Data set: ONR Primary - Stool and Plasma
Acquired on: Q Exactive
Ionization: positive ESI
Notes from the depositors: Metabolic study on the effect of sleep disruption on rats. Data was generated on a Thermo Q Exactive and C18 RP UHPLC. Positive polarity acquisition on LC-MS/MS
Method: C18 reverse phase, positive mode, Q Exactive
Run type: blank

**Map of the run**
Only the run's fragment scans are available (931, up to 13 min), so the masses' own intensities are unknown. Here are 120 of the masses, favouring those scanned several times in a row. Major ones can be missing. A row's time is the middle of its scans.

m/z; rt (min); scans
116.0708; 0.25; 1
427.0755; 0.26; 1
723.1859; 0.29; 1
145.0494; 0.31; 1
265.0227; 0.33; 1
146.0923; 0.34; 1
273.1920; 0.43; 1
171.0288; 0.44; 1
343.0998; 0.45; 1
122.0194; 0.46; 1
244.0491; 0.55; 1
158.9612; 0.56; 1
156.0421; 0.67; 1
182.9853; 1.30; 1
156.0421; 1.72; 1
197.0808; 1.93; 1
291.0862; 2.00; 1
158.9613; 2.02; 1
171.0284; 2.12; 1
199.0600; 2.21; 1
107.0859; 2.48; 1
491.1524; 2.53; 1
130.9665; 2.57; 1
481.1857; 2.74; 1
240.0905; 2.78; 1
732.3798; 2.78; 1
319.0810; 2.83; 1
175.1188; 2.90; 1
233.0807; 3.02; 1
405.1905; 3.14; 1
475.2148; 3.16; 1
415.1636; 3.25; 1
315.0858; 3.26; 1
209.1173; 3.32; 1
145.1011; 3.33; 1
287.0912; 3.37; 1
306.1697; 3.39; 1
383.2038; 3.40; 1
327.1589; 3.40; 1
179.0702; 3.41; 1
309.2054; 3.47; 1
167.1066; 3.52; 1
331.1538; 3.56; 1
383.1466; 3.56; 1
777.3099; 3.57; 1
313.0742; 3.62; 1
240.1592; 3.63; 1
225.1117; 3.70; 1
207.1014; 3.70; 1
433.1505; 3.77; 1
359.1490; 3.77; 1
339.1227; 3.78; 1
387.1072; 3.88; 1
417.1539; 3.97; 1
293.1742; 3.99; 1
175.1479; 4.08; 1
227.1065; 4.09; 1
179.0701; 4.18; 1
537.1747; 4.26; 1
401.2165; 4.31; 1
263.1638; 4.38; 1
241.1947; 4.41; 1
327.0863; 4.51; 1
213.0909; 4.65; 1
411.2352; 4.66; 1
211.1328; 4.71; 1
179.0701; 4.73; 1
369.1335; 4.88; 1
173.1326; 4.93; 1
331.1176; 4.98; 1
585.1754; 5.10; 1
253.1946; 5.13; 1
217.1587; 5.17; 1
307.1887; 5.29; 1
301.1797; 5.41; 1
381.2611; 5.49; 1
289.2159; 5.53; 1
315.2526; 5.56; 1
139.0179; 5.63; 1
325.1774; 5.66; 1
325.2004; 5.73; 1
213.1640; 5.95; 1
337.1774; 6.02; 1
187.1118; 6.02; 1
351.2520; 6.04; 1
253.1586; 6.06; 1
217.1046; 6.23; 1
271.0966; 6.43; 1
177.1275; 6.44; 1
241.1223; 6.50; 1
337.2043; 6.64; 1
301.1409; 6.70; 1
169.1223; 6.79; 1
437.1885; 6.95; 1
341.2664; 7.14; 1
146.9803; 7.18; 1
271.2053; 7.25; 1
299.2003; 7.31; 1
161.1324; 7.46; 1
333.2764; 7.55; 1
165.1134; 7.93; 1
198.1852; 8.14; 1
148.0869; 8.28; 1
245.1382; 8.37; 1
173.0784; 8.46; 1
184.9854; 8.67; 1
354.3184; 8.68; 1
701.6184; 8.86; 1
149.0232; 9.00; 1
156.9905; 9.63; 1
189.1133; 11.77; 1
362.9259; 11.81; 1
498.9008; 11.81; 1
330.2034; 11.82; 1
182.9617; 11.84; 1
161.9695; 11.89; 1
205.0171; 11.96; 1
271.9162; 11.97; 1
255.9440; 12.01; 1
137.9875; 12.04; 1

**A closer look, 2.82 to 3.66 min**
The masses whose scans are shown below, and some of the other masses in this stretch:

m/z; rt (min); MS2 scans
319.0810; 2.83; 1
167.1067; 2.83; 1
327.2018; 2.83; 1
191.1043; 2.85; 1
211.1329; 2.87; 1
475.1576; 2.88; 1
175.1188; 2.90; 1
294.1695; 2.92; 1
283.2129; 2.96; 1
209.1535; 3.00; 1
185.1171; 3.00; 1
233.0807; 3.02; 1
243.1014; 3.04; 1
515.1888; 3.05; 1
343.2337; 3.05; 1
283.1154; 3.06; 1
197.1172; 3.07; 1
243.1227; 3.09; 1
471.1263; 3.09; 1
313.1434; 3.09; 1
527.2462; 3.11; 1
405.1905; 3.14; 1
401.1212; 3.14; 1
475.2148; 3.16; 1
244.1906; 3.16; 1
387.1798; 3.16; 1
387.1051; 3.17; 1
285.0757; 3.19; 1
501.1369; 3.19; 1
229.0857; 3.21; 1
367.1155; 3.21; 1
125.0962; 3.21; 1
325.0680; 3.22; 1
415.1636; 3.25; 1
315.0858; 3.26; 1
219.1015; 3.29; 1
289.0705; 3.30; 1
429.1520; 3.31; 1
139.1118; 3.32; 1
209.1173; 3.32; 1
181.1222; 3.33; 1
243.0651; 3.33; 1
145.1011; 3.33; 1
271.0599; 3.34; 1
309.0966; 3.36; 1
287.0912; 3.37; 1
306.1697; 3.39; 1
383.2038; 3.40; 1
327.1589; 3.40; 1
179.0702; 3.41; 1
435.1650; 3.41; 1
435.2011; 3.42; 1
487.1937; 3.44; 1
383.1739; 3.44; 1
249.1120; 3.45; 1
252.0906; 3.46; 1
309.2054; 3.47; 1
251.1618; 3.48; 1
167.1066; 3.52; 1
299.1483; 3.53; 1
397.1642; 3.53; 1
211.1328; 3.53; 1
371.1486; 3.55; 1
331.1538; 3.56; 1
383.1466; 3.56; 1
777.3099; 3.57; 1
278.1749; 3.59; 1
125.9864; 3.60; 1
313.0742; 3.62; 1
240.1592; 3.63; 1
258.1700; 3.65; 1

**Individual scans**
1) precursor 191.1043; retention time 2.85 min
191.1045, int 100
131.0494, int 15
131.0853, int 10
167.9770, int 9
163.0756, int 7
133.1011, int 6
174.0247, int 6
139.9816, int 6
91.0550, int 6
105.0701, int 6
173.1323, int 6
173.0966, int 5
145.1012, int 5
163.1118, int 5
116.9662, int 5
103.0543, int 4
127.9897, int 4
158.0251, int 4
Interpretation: No formula scored well. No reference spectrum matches.

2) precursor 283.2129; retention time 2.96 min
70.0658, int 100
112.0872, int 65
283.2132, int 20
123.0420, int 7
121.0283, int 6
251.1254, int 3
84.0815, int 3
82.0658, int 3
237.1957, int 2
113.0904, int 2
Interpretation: Low-mass fragments fit 112.0872 C5H10N3+. No formula scored well. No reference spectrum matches.

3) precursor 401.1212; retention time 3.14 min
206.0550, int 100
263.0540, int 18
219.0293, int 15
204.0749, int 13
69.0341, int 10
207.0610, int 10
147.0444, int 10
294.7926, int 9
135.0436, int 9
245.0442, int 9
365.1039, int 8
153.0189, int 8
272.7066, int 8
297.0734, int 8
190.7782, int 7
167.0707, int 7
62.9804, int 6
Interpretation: Tentative composition C24H18NO5+. What was isolated is the M+1 isotope of that ion.

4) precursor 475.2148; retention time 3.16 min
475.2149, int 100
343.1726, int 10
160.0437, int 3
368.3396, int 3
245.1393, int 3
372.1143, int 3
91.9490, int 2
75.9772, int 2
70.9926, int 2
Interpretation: Tentative composition C20H36NaO11+.

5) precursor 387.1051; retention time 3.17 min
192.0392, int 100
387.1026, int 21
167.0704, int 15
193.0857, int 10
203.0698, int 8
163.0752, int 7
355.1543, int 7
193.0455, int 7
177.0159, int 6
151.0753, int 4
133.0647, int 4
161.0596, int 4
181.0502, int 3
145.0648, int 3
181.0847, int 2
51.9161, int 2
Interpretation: Ion C18H20NaO8+, likely [M+Na]+ of C18H20O8; structure open. Confidence 0.98.
Annotated peaks:
  m/z 151.0753 C9H11O2+
  m/z 163.0752 C10H11O2+
  m/z 167.0704 C9H11O3+
  m/z 177.0159 C7H6NaO4+
  m/z 192.0392 C8H9NaO4+•
  m/z 193.0857 C11H13O3+
  m/z 203.0698 C12H11O3+
  m/z 387.1026 C18H20NaO8+ precursor

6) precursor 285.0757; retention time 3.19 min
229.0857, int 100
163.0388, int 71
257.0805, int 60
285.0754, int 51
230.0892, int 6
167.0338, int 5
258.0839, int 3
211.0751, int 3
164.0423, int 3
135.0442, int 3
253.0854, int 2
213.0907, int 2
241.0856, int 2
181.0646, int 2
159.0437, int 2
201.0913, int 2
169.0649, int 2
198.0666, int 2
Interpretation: Tentative: Prunetin (C16H12O5, [M+H]+), c1(OC)cc(O)c2c(=O)c(-c3ccc(O)cc3)coc2c1, or a close isomer.
Annotated peaks:
  m/z 159.0437 C10H7O2+
  m/z 163.0388 C9H7O3+
  m/z 167.0338 C8H7O4+
  m/z 201.0913 C13H13O2+ (loss of C3O3)
  m/z 211.0751 C14H11O2+ (loss of C2H2O3)
  m/z 229.0857 C14H13O3+ (loss of C2O2)
  m/z 241.0856 C15H13O3+ (loss of CO2)
  m/z 257.0805 C15H13O4+ (loss of CO)
  m/z 285.0754 C16H13O5+ precursor

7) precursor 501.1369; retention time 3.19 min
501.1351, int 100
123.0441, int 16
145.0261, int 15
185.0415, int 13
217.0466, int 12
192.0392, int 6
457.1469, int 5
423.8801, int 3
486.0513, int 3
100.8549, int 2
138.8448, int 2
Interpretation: Ion C23H26NaO11+, likely [M+Na]+ of C23H26O11; structure open. Confidence 0.97. Likely class: Organooxygen compounds.
Annotated peaks:
  m/z 123.0441 C7H7O2+
  m/z 145.0261 C7H6NaO2+
  m/z 185.0415 C6H10NaO5+
  m/z 192.0392 C8H9NaO4+•
  m/z 217.0466 C10H10NaO4+
  m/z 457.1469 C22H26NaO9+ (loss of CO2)
  m/z 501.1351 C23H26NaO11+ precursor
Structure candidates for C23H26O11 [M+Na]+, most likely first:
  COc1cc(C=CC(=O)OCc2ccc(OC3OC(CO)C(O)C(O)C3O)c(O)c2)ccc1O (in silico): 0.11
  not listed: 0.89

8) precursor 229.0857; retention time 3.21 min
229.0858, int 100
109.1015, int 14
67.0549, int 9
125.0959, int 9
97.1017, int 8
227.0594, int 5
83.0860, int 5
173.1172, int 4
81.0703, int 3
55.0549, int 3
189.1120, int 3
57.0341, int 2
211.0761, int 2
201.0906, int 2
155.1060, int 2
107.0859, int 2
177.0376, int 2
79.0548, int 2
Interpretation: The ion is C14H13O3+.

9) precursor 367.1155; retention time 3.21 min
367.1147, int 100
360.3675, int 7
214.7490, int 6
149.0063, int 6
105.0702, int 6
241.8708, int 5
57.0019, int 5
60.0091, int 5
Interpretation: Tentative composition C19H20NaO6+. Another ion of the same compound would help confirm this.

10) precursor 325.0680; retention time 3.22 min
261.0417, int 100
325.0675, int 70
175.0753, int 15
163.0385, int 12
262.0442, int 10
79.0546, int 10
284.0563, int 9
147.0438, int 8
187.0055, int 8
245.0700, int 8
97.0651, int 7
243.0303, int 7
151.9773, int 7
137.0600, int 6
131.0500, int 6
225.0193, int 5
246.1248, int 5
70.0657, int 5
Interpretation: The ion is C16H14NaO6+. Another ion of the same compound would help confirm this.

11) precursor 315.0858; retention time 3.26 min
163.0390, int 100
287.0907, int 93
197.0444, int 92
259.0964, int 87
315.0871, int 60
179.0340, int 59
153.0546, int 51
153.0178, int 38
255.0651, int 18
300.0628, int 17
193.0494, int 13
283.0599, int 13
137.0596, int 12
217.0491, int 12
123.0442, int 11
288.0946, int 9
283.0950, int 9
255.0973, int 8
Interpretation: Ion C17H15O6+, likely [M+H]+ of C17H14O6; structure open. Confidence 0.77.
Annotated peaks:
  m/z 123.0442 C7H7O2+
  m/z 137.0596 C8H9O2+
  m/z 153.0178 C7H5O4+
  m/z 153.0546 C8H9O3+
  m/z 163.0390 C9H7O3+
  m/z 179.0340 C9H7O4+
  m/z 193.0494 C10H9O4+
  m/z 197.0444 C9H9O5+
  m/z 217.0491 C12H9O4+ (loss of C5H6O2)
  m/z 255.0651 C15H11O4+ (loss of C2H4O2)
  m/z 259.0964 C15H15O4+ (loss of C2O2)
  m/z 283.0599 C16H11O5+ (loss of CH4O)
  m/z 300.0628 C16H12O6+•
  m/z 315.0871 C17H15O6+ precursor

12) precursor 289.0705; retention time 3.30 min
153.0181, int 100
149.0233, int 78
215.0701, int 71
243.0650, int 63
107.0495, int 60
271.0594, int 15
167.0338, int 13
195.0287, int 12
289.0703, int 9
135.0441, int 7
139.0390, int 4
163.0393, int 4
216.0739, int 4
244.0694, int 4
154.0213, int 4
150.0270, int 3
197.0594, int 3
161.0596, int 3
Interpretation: Dihydrokaempferol, C15H12O6, [M+H]+, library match (level 2). SMILES O=C1c2c(O)cc(O)cc2OC(c2ccc(O)cc2)C1O.
Annotated peaks:
  m/z 107.0495 C7H7O+
  m/z 135.0441 C8H7O2+
  m/z 139.0390 C7H7O3+
  m/z 149.0233 C8H5O3+
  m/z 153.0181 C7H5O4+
  m/z 163.0393 C9H7O3+
  m/z 167.0338 C8H7O4+
  m/z 195.0287 C9H7O5+ (piece *C1Oc2cc(O)cc(O)c2C(=O)C1O)
  m/z 197.0594 C13H9O2+ (loss of C2H4O4)
  m/z 215.0701 C13H11O3+ (loss of C2H2O3)
  m/z 243.0650 C14H11O4+ (loss of CH2O2)
  m/z 289.0703 C15H13O6+ precursor

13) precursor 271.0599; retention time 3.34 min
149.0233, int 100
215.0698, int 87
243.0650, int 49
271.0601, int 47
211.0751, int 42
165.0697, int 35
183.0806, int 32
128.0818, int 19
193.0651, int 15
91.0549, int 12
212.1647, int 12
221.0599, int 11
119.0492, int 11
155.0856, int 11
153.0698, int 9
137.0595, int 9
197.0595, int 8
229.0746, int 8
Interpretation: Appears at about the same time as scan 12, and the two masses fit one molecule, C15H12O6, as [M+H]+ there and [M+H-H2O]+ here. That would make the ion C15H11O5+.
Annotated peaks:
  m/z 91.0549 C7H7+
  m/z 119.0492 C8H7O+
  m/z 149.0233 C8H5O3+
  m/z 153.0698 C12H9+
  m/z 155.0856 C12H11+
  m/z 165.0697 C13H9+
  m/z 183.0806 C13H11O+ (loss of C2O4)
  m/z 193.0651 C14H9O+ (loss of CH2O4)
  m/z 197.0595 C13H9O2+ (loss of C2H2O3)
  m/z 215.0698 C13H11O3+ (loss of C2O2)
  m/z 243.0650 C14H11O4+ (loss of CO)
  m/z 271.0601 C15H11O5+ precursor

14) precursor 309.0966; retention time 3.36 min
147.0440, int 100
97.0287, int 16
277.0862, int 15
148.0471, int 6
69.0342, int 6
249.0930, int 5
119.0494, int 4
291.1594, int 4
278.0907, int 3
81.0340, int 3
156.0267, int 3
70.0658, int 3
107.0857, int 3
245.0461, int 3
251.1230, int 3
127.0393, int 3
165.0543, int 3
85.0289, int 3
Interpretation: The ion is C15H17O7+. Confidence 1.00.
Annotated peaks:
  m/z 69.0342 C4H5O+
  m/z 97.0287 C5H5O2+
  m/z 119.0494 C8H7O+
  m/z 147.0440 C9H7O2+

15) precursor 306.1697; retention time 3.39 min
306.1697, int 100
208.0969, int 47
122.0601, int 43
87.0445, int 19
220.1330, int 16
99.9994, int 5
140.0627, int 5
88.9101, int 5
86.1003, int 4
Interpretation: Tentative composition C17H24NO4+. Confidence 0.83.
Annotated peaks:
  m/z 87.0445 C4H7O2+
  m/z 122.0601 C7H8NO+
  m/z 208.0969 C11H14NO3+ (loss of C6H10O)
  m/z 220.1330 C13H18NO2+ (loss of C4H6O2)
  m/z 306.1697 C17H24NO4+ precursor

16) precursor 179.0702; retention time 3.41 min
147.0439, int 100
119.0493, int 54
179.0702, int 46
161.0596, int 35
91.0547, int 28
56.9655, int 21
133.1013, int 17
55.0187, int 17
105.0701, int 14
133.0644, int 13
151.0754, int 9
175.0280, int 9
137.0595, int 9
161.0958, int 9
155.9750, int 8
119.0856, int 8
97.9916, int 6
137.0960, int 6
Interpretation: C10H10O3, [M+H]+: Coniferyl aldehyde or an isomer (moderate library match). Oc1ccc(C=CC=O)cc1OC. Belongs to Benzenoids > Phenols.
Annotated peaks:
  m/z 55.0187 C3H3O+
  m/z 91.0547 C7H7+ (loss of C3H4O3)
  m/z 105.0701 C8H9+ (loss of C2H2O3)
  m/z 119.0493 C8H7O+ (loss of C2H4O2)
  m/z 133.0644 C9H9O+ (loss of CH2O2)
  m/z 137.0595 C8H9O2+ (loss of C2H2O)
  m/z 147.0439 C9H7O2+ (loss of CH4O)
  m/z 151.0754 C9H11O2+ (loss of CO)
  m/z 161.0596 C10H9O2+ (loss of H2O)
  m/z 179.0702 C10H11O3+ precursor

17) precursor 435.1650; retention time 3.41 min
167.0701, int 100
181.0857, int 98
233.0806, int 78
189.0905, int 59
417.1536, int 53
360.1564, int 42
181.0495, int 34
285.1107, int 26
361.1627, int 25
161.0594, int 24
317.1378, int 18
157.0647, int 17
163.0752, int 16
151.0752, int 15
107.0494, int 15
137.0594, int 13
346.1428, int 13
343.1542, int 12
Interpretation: Ion C22H27O9+, likely [M+H]+ of C22H26O9; structure open. Confidence 0.94.
Annotated peaks:
  m/z 107.0494 C7H7O+
  m/z 137.0594 C8H9O2+
  m/z 151.0752 C9H11O2+
  m/z 157.0647 C11H9O+
  m/z 161.0594 C10H9O2+
  m/z 163.0752 C10H11O2+
  m/z 167.0701 C9H11O3+
  m/z 181.0495 C9H9O4+
  m/z 181.0857 C10H13O3+
  m/z 189.0905 C12H13O2+
  m/z 233.0806 C13H13O4+
  m/z 343.1542 C20H23O5+ (loss of C2H4O4)
  m/z 360.1564 C20H24O6+•

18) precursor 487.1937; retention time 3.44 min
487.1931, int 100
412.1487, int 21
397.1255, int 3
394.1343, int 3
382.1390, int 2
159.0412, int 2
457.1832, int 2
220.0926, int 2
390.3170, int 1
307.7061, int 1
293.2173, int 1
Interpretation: Ion C24H32NaO9+, likely [M+Na]+ of C24H32O9; structure open. Confidence 0.92. Likely class: 2-arylbenzofuran flavonoids.
Annotated peaks:
  m/z 159.0412 C8H8NaO2+
  m/z 382.1390 C20H23NaO6+•
  m/z 397.1255 C20H22NaO7+ (loss of C4H10O2)
  m/z 412.1487 C21H25NaO7+•
  m/z 457.1832 C23H30NaO8+ (loss of CH2O)
  m/z 487.1931 C24H32NaO9+ precursor
Structure candidates for C24H32O9 [M+Na]+, most likely first:
  COc1cc(C2Oc3c(OC)cc(CCCO)cc3C2CO)cc(OC)c1OC(CO)CO: 0.49
  COc1cc(CC=Cc2cc(OC)c(OCC(O)CO)c(OC)c2)ccc1OCC(O)CO: 0.06
  COc1cc(C2Oc3c(OC)cc(CCCO)cc3C2CO)cc(CO)c1OC(CO)CO: 0.04
  not listed: 0.41

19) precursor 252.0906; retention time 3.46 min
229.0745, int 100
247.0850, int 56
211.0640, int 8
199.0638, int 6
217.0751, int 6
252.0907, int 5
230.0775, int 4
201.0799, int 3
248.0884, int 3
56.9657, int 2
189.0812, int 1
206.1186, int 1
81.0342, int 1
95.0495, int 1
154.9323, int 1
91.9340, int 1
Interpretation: Reads as metal adduct ion. Confidence 0.76.

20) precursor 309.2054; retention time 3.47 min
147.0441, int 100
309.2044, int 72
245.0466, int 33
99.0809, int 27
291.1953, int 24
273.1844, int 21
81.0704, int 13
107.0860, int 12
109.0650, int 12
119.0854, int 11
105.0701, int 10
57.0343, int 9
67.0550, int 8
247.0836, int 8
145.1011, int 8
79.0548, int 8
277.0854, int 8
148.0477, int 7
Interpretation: Losses from the precursor: H2O to 291.1953, 2 H2O to 273.1844. Low-mass fragments fit 145.1011 C11H13+, 119.0854 C9H11+, 109.0650 C7H9O+, 107.0860 C8H11+, 105.0701 C8H9+, 99.0809 C6H11O+, 81.0704 C6H9+, 79.0548 C6H7+. No formula scored well. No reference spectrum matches.

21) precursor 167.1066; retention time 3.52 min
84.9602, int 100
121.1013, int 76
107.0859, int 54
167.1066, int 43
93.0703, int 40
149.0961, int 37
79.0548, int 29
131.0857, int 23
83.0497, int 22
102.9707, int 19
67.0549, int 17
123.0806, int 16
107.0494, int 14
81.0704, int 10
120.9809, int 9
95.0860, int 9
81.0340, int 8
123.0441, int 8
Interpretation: The ion is C10H15O2+. Confidence 1.00.
Annotated peaks:
  m/z 67.0549 C5H7+
  m/z 79.0548 C6H7+ (loss of C4H8O2)
  m/z 81.0340 C5H5O+ (loss of C5H10O)
  m/z 81.0704 C6H9+ (loss of C4H6O2)
  m/z 83.0497 C5H7O+ (loss of C5H8O)
  m/z 93.0703 C7H9+ (loss of C3H6O2)
  m/z 95.0860 C7H11+ (loss of C3H4O2)
  m/z 107.0494 C7H7O+ (loss of C3H8O)
  m/z 107.0859 C8H11+ (loss of C2H4O2)
  m/z 121.1013 C9H13+ (loss of CH2O2)
  m/z 123.0441 C7H7O2+ (loss of C3H8)
  m/z 123.0806 C8H11O+ (loss of C2H4O)
  m/z 131.0857 C10H11+ (loss of 2 H2O)
  m/z 149.0961 C10H13O+ (loss of H2O)
  m/z 167.1066 C10H15O2+ precursor

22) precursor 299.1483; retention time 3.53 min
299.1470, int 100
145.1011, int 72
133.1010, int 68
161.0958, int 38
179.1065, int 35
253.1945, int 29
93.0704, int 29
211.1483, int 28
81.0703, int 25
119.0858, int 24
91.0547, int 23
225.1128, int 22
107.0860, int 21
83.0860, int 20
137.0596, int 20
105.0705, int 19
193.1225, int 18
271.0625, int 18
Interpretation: Losses from the precursor: C6H12O6 to 119.0858. Low-mass fragments fit 145.1011 C11H13+, 133.1010 C10H13+, 119.0858 C9H11+, 107.0860 C8H11+, 93.0704 C7H9+, 91.0547 C7H7+, 83.0860 C6H11+, 81.0703 C6H9+. Commonly read as 91.0547 (benzyl or tropylium), though other structures fit. No formula scored well. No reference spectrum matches.

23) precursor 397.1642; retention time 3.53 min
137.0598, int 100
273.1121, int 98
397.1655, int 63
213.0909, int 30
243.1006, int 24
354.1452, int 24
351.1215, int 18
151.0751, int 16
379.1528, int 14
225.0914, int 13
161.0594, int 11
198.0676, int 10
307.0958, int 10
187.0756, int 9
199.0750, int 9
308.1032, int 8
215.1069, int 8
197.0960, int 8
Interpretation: The ion is C23H25O6+. Confidence 0.98.
Annotated peaks:
  m/z 137.0598 C8H9O2+
  m/z 151.0751 C9H11O2+
  m/z 161.0594 C10H9O2+
  m/z 187.0756 C12H11O2+
  m/z 197.0960 C14H13O+
  m/z 198.0676 C13H10O2+•
  m/z 199.0750 C13H11O2+
  m/z 213.0909 C14H13O2+
  m/z 215.1069 C14H15O2+
  m/z 225.0914 C15H13O2+
  m/z 273.1121 C16H17O4+
  m/z 397.1655 C23H25O6+ precursor

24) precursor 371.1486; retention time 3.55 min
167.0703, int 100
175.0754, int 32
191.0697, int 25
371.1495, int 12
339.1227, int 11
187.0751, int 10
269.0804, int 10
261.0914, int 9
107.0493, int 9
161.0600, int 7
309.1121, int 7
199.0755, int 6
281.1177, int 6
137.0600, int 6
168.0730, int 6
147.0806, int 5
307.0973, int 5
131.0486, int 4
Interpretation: Tentative composition C21H23O6+. Confidence 0.81.
Annotated peaks:
  m/z 107.0493 C7H7O+
  m/z 131.0486 C9H7O+
  m/z 137.0600 C8H9O2+
  m/z 147.0806 C10H11O+
  m/z 161.0600 C10H9O2+
  m/z 167.0703 C9H11O3+
  m/z 175.0754 C11H11O2+
  m/z 187.0751 C12H11O2+
  m/z 191.0697 C11H11O3+
  m/z 199.0755 C13H11O2+
  m/z 261.0914 C18H13O2+
  m/z 269.0804 C16H13O4+
  m/z 281.1177 C18H17O3+ (loss of C3H6O3)
  m/z 307.0973 C19H15O4+
  m/z 309.1121 C19H17O4+ (loss of C2H6O2)
  m/z 339.1227 C20H19O5+ (loss of CH4O)
  m/z 371.1495 C21H23O6+ precursor
Structure candidates for C21H24O7 [M+H-H2O]+, most likely first:
  Simulanol, COc1cc(C2Oc3c(OC)cc(C=CCO)cc3C2CO)cc(OC)c1O: 0.11
  not listed: 0.89

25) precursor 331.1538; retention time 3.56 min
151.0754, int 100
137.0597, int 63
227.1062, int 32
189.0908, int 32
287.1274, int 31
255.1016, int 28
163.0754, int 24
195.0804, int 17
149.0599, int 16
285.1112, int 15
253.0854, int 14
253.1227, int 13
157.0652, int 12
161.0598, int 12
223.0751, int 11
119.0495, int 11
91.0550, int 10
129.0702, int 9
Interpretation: Ion C19H23O5+, likely [M+H]+ of C19H22O5; structure open. Confidence 0.95.
Annotated peaks:
  m/z 91.0550 C7H7+
  m/z 119.0495 C8H7O+
  m/z 129.0702 C10H9+
  m/z 137.0597 C8H9O2+
  m/z 149.0599 C9H9O2+
  m/z 151.0754 C9H11O2+
  m/z 157.0652 C11H9O+
  m/z 161.0598 C10H9O2+
  m/z 163.0754 C10H11O2+
  m/z 189.0908 C12H13O2+
  m/z 195.0804 C14H11O+
  m/z 227.1062 C15H15O2+
  m/z 253.0854 C16H13O3+
  m/z 253.1227 C17H17O2+ (loss of C2H6O3)
  m/z 255.1016 C16H15O3+ (loss of C3H8O2)
  m/z 287.1274 C17H19O4+ (loss of C2H4O)

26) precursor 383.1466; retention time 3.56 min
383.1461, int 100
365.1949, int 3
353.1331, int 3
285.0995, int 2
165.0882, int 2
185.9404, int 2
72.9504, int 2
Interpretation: Tentative composition C20H24NaO6+.

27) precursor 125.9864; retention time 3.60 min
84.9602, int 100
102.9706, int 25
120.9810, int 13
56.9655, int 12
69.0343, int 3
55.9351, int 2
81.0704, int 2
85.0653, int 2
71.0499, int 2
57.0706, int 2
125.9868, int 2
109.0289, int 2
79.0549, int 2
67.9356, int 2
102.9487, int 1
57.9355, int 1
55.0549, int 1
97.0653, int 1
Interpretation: Reads as calcium adduct ion (CaC3H4NO2+). Confidence 0.65.

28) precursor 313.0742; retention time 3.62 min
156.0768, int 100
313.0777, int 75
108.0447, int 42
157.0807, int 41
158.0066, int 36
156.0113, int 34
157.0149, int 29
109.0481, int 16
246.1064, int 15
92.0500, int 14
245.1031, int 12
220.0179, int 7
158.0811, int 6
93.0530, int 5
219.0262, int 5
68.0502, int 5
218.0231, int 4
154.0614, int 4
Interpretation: Low-mass fragments fit 156.0768 C6H10N3O2+, 108.0447 C6H6NO+, 92.0500 C6H6N+. No formula scored well. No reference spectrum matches.

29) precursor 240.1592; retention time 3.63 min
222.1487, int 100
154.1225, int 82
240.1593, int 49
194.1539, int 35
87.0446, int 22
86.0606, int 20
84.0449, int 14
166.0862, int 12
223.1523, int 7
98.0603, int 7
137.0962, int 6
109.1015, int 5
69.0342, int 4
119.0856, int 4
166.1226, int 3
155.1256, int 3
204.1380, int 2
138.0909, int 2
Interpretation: The ion is C13H22NO3+. Confidence 1.00.
Annotated peaks:
  m/z 84.0449 C4H6NO+
  m/z 86.0606 C4H8NO+
  m/z 87.0446 C4H7O2+
  m/z 98.0603 C5H8NO+
  m/z 109.1015 C8H13+
  m/z 137.0962 C9H13O+
  m/z 154.1225 C9H16NO+ (loss of C4H6O2)
  m/z 166.0862 C9H12NO2+ (loss of C4H10O)
  m/z 194.1539 C12H20NO+ (loss of CH2O2)
  m/z 222.1487 C13H20NO2+ (loss of H2O)
  m/z 240.1593 C13H22NO3+ precursor

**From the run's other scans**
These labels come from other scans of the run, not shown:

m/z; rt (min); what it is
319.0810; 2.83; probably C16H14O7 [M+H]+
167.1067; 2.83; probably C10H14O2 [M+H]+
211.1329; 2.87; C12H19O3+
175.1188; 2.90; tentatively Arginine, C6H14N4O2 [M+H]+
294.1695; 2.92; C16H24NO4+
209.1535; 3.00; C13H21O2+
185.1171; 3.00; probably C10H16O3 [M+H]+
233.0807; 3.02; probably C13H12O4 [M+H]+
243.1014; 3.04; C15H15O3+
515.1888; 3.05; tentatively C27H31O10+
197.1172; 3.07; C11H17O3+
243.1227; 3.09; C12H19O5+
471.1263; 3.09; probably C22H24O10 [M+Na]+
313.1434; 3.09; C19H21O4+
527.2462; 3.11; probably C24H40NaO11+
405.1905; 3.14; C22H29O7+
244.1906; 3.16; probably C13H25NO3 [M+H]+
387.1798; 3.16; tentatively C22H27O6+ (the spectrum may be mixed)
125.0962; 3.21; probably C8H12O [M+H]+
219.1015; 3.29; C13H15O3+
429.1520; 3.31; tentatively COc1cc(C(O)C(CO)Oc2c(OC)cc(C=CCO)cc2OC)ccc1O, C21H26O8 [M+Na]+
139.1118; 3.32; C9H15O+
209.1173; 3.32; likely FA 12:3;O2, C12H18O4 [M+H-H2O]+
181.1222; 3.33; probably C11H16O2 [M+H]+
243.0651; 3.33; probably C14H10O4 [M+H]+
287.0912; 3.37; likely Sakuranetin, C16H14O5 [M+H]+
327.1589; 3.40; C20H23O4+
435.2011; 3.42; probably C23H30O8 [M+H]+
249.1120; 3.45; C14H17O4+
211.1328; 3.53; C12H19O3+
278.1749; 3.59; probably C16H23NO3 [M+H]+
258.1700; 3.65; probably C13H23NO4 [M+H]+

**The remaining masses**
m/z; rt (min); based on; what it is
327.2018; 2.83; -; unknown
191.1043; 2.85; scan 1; unknown
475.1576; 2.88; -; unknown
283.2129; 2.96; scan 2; unknown
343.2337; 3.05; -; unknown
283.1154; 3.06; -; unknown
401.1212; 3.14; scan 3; perhaps an isotope peak of C24H18NO5+
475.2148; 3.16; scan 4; tentatively C20H36NaO11+
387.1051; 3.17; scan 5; probably C18H20O8 [M+Na]+
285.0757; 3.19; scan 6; tentatively Prunetin or an isomer, C16H12O5 [M+H]+
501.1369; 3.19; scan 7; probably C23H26O11 [M+Na]+
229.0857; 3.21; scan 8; probably C14H13O3+
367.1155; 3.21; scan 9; tentatively C19H20NaO6+
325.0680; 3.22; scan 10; probably C16H14NaO6+
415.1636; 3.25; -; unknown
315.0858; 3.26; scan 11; probably C17H14O6 [M+H]+
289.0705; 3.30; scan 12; putatively Dihydrokaempferol, C15H12O6 [M+H]+
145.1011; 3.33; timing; probably [M+H-2H2O]+ of the molecule that gives 181.1222 (C11H16O2)
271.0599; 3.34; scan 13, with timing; probably [M+H-H2O]+ of the molecule that gives 289.0705 (putatively Dihydrokaempferol)
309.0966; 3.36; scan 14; C15H17O7+
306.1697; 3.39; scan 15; tentatively C17H24NO4+
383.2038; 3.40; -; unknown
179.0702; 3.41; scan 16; tentatively Coniferyl aldehyde or an isomer, C10H10O3 [M+H]+
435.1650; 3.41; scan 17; probably C22H26O9 [M+H]+
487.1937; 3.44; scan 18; probably C24H32O9 [M+Na]+
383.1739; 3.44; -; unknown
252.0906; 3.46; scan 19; probably a metal adduct ion
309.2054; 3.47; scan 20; unknown
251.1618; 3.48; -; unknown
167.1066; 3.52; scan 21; C10H15O2+
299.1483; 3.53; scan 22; unknown
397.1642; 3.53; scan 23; C23H25O6+
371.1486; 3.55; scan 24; tentatively C21H23O6+
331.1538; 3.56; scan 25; probably C19H22O5 [M+H]+
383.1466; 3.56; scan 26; tentatively C20H24NaO6+
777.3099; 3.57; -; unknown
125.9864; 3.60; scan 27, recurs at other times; probably a calcium adduct ion (perhaps background, or a peak's tail)
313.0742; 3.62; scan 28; unknown
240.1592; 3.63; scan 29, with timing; probably [M+H-H2O]+ of the molecule that gives 258.1700 (C13H23NO4)

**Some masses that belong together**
- At 3.30 min, 2 masses probably come from one molecule, putatively Dihydrokaempferol (C15H12O6): 289.0705 [M+H]+ and 271.0599 [M+H-H2O]+.
- At 3.33 min, 2 masses probably come from one molecule, C11H16O2: 181.1222 [M+H]+ and 145.1011 [M+H-2H2O]+.
- At 3.65 min, 2 masses probably come from one molecule, C13H23NO4: 258.1700 [M+H]+ and 240.1592 [M+H-H2O]+.